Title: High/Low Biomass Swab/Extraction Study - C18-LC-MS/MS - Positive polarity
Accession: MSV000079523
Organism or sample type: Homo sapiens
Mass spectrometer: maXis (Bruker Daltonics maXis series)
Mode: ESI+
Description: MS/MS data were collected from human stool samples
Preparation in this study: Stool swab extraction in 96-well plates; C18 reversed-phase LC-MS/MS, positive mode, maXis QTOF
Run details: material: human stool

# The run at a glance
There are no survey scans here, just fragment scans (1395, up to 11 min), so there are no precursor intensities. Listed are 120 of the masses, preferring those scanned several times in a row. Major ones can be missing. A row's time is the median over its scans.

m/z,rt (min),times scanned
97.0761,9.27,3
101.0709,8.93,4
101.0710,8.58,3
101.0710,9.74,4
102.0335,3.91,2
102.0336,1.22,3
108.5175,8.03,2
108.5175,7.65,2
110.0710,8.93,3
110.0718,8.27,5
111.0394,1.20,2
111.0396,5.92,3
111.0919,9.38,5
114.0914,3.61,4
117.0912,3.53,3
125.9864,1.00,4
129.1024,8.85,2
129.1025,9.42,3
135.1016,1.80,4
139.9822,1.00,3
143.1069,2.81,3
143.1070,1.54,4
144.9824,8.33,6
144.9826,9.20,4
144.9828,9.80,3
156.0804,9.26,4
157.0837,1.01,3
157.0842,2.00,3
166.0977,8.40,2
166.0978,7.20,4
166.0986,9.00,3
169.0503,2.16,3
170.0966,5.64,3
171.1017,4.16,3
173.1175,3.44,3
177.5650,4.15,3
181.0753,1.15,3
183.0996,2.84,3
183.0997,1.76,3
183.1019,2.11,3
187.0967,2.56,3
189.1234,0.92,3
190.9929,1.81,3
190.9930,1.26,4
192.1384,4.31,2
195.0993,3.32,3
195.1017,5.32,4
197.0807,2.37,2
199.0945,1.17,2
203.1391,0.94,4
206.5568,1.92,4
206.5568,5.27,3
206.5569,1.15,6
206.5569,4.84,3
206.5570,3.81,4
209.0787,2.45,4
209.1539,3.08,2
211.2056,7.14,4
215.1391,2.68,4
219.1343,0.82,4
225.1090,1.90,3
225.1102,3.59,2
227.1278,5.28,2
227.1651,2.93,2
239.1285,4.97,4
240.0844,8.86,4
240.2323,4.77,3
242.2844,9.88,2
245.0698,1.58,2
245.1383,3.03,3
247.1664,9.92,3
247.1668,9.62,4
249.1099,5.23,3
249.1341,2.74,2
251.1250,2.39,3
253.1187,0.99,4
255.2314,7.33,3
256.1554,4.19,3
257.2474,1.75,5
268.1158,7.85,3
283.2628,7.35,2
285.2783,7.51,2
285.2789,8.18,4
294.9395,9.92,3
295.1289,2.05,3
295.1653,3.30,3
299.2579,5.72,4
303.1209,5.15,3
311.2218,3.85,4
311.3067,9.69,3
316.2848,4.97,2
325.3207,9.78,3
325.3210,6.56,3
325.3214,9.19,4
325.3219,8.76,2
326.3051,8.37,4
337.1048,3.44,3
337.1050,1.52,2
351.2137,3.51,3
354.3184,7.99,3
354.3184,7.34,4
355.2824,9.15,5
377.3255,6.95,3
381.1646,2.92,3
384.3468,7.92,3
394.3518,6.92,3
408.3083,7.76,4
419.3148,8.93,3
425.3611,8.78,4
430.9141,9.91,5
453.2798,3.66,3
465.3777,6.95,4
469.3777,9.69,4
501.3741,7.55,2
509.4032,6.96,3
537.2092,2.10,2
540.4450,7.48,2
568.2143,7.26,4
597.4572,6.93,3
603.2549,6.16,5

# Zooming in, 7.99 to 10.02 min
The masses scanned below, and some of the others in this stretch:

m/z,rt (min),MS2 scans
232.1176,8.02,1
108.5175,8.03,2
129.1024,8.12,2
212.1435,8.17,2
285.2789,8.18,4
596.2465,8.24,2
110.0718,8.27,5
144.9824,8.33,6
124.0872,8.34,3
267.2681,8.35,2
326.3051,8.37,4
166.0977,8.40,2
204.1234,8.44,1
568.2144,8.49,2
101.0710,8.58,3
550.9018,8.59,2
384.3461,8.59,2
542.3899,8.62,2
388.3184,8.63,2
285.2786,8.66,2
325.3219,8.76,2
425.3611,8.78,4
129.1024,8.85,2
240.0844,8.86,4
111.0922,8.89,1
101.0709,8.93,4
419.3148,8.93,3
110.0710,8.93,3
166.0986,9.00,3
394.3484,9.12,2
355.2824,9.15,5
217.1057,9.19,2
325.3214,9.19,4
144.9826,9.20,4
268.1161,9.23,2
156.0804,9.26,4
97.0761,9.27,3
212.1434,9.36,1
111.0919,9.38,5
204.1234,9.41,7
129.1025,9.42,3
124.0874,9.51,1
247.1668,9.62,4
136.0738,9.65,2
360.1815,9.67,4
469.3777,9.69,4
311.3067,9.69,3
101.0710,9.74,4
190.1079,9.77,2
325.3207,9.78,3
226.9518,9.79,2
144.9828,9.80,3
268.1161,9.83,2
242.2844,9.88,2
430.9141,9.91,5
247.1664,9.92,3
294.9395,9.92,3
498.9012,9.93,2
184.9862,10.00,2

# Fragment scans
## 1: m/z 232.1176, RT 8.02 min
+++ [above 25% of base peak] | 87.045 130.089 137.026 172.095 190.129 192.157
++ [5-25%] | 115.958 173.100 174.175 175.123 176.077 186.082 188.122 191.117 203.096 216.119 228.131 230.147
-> Neutral losses: C2H4O2 to 172.095. By mass alone: 87.045 C4H7O2+. No formula scored well. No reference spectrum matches.

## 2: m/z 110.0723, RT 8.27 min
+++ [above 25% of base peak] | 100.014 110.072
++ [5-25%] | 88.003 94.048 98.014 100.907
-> Best ion formula, uncertain: C5H8N3+. A better scan would help confirm this.

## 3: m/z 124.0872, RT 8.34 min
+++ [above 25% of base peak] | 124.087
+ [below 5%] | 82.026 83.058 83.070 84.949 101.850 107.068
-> Best ion formula, uncertain: C6H10N3+.

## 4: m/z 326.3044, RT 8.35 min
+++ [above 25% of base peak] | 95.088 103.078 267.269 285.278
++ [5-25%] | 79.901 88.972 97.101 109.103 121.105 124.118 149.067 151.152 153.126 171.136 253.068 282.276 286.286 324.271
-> Best ion formula, uncertain: C20H40NO2+. Some main peaks are unassigned, so the spectrum may be mixed.

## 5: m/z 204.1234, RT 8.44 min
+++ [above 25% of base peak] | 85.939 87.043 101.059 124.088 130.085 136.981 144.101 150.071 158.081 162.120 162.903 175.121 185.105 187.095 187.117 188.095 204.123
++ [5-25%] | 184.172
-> Best ion formula, uncertain: C9H18NO4+. (p = 0.65).
Peak assignments: 204.123 = precursor; 187.095 = C9H15O4+; 158.081 = C7H12NO3+; 144.101 = C7H14NO2+; 130.085 = C6H12NO2+; 101.059 = C5H9O2+; 87.043 = C4H7O2+

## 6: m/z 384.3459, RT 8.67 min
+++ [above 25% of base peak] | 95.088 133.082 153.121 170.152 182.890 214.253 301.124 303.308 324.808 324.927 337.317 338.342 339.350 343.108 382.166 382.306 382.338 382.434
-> Best ion formula, uncertain: C23H46NO3+. A better scan would help confirm this. Some main peaks are unassigned, so the spectrum may be mixed.

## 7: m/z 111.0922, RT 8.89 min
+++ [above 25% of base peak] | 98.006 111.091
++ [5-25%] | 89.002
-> Composition C6H11N2+; not identified further. A better scan would help confirm this.

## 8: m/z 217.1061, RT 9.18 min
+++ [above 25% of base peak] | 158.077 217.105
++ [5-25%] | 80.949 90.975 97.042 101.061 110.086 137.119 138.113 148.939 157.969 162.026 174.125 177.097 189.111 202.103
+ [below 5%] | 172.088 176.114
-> Neutral losses: CO to 189.111. No formula scored well. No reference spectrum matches.

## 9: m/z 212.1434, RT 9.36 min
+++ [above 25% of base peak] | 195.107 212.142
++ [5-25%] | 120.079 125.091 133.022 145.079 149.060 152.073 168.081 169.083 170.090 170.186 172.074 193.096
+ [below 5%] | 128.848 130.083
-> Best ion formula, uncertain: C15H18N+. A better scan would help confirm this.

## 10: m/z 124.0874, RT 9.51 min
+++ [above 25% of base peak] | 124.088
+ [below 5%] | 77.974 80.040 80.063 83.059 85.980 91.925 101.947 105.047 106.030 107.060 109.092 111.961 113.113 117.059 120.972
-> Best ion formula, uncertain: C6H10N3+.

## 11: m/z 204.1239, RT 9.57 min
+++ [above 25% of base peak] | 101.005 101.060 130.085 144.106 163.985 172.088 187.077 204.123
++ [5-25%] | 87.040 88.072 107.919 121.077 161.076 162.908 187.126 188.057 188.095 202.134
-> Best ion formula, uncertain: C9H18NO4+. Some main peaks are unassigned, so the spectrum may be mixed.

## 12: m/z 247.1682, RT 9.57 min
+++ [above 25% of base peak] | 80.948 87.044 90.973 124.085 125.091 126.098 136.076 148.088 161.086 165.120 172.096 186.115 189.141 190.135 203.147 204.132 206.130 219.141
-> Best ion formula, uncertain: C12H19N6+. This spectrum alone may not be enough to confirm it. Some main peaks are unassigned, so the spectrum may be mixed.

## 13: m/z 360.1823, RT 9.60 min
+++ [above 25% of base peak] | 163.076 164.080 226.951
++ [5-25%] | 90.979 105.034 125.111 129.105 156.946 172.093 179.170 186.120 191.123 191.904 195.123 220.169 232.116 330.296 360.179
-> Composition C20H26NO5+; not identified further. A better scan would help confirm this. Some main peaks are unassigned, so the spectrum may be mixed.

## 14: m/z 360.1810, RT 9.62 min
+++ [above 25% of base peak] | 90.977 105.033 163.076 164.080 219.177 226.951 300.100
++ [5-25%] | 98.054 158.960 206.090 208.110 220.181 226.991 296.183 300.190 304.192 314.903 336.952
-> Best ion formula, uncertain: C20H26NO5+. Some main peaks are unassigned, so the spectrum may be mixed.

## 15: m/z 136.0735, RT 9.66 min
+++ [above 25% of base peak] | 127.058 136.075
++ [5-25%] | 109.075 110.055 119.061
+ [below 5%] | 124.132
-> Best ion formula, uncertain: C6H11NNaO+. This ion alone may not settle the call.

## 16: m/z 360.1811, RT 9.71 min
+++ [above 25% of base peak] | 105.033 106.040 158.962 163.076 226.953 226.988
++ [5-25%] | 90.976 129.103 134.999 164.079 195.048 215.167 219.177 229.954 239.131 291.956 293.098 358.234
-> Best ion formula, uncertain: C20H26NO5+. Some main peaks are unassigned, so the spectrum may be mixed.

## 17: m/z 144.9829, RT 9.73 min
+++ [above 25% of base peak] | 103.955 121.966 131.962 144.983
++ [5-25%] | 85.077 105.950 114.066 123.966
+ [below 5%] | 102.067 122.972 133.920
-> Likely iron adduct ion: FeC3H7NO2+. A better scan would help confirm this. (p = 0.93)

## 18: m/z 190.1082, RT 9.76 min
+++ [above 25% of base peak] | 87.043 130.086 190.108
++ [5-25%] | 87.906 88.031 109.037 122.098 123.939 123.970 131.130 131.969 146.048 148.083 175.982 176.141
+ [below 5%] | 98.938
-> Composition C8H16NO4+; not identified further. A better scan would help confirm this.

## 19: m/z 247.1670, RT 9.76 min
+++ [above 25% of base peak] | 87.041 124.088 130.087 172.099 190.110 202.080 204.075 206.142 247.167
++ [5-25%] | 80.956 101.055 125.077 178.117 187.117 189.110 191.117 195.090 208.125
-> Best ion formula, uncertain: C12H19N6+. This spectrum alone may not be enough to confirm it.

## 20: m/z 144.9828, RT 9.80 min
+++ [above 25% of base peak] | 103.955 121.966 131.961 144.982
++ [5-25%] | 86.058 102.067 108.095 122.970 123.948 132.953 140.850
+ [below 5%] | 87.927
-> Likely iron adduct ion: FeC3H7NO2+. A better scan would help confirm this. (p = 0.93)

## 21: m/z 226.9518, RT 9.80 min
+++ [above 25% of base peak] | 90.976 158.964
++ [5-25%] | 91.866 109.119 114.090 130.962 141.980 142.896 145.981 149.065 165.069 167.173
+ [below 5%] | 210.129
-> Likely salt cluster ion. A better scan would help confirm this. (p = 0.95)

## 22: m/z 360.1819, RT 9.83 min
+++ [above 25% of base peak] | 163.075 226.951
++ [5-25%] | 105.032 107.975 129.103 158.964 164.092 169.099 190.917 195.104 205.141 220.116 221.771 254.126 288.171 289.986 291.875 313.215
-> Best ion formula, uncertain: C20H26NO5+. A better scan would help confirm this.

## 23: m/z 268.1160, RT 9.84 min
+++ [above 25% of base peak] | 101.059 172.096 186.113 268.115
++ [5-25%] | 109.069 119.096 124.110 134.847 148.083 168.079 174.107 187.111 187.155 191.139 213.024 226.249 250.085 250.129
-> Ion C11H19NNaO5+, likely [M+Na]+ of C11H19NO5; structure open. (p = 0.84). Class: Carboxylic acids and derivatives. A better scan would help confirm this.
Peak assignments: 268.115 = precursor; 186.113 = C9H16NO3+; 124.110 = C6H15NNa+; 101.059 = C5H9O2+
Chance of each structure for C11H19NO5 [M+Na]+: CCC(=O)OCCN(CCOC(C)=O)C(C)=O (in silico): 9%; 2-[formyl(2-propanoyloxyethyl)amino]ethyl propanoate, CCC(=O)OCCN(C=O)CCOC(=O)CC: 8%; other: 83%

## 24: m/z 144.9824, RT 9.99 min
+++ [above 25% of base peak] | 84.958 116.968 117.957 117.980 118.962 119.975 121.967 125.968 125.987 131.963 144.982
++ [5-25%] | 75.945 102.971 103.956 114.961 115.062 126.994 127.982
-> Likely inorganic or metal-containing ion. A better scan would help confirm this. (p = 0.76)

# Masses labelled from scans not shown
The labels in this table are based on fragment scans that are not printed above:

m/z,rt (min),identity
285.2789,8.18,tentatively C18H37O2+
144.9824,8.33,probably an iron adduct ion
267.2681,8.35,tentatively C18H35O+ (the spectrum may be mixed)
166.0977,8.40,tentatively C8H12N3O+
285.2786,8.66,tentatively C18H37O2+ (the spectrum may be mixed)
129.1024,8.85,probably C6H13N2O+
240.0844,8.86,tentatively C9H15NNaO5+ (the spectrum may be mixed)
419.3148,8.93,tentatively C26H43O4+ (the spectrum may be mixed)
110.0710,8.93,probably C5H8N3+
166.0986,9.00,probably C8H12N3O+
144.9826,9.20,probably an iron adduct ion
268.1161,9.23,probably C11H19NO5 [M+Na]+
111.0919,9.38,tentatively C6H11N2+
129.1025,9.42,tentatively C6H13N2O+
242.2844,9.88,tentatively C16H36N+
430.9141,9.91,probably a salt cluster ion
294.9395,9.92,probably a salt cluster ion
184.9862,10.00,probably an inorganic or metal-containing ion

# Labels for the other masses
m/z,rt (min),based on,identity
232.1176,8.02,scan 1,no label
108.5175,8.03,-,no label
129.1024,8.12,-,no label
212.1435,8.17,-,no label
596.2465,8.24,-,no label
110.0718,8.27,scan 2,tentatively C5H8N3+
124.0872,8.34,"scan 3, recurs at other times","tentatively C6H10N3+ (perhaps background, or a peak's tail)"
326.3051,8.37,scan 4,tentatively C20H40NO2+ (the spectrum may be mixed)
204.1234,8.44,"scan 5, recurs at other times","tentatively C9H18NO4+ (perhaps background, or a peak's tail)"
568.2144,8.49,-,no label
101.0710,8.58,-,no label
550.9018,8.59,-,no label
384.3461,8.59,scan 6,tentatively C23H46NO3+ (the spectrum may be mixed)
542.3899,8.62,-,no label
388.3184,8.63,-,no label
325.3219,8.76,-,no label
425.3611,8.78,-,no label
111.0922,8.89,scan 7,probably C6H11N2+
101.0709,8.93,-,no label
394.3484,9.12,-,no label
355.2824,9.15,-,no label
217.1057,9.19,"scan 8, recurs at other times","no label (perhaps background, or a peak's tail)"
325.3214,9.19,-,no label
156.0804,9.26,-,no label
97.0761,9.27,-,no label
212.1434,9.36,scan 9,tentatively C15H18N+
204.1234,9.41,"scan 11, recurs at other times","tentatively C9H18NO4+ (the spectrum may be mixed) (perhaps background, or a peak's tail)"
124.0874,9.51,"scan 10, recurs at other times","tentatively C6H10N3+ (perhaps background, or a peak's tail)"
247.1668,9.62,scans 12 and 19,tentatively C12H19N6+ (the spectrum may be mixed)
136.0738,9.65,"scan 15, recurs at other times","tentatively C6H11NNaO+ (perhaps background, or a peak's tail)"
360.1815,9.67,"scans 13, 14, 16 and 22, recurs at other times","probably C20H26NO5+ (the spectrum may be mixed) (perhaps background, or a peak's tail)"
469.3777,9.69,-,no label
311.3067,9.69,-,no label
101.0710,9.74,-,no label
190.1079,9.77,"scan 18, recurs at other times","probably C8H16NO4+ (perhaps background, or a peak's tail)"
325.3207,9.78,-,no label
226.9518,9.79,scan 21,probably a salt cluster ion
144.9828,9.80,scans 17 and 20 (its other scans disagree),probably an iron adduct ion
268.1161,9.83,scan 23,probably C11H19NO5 [M+Na]+
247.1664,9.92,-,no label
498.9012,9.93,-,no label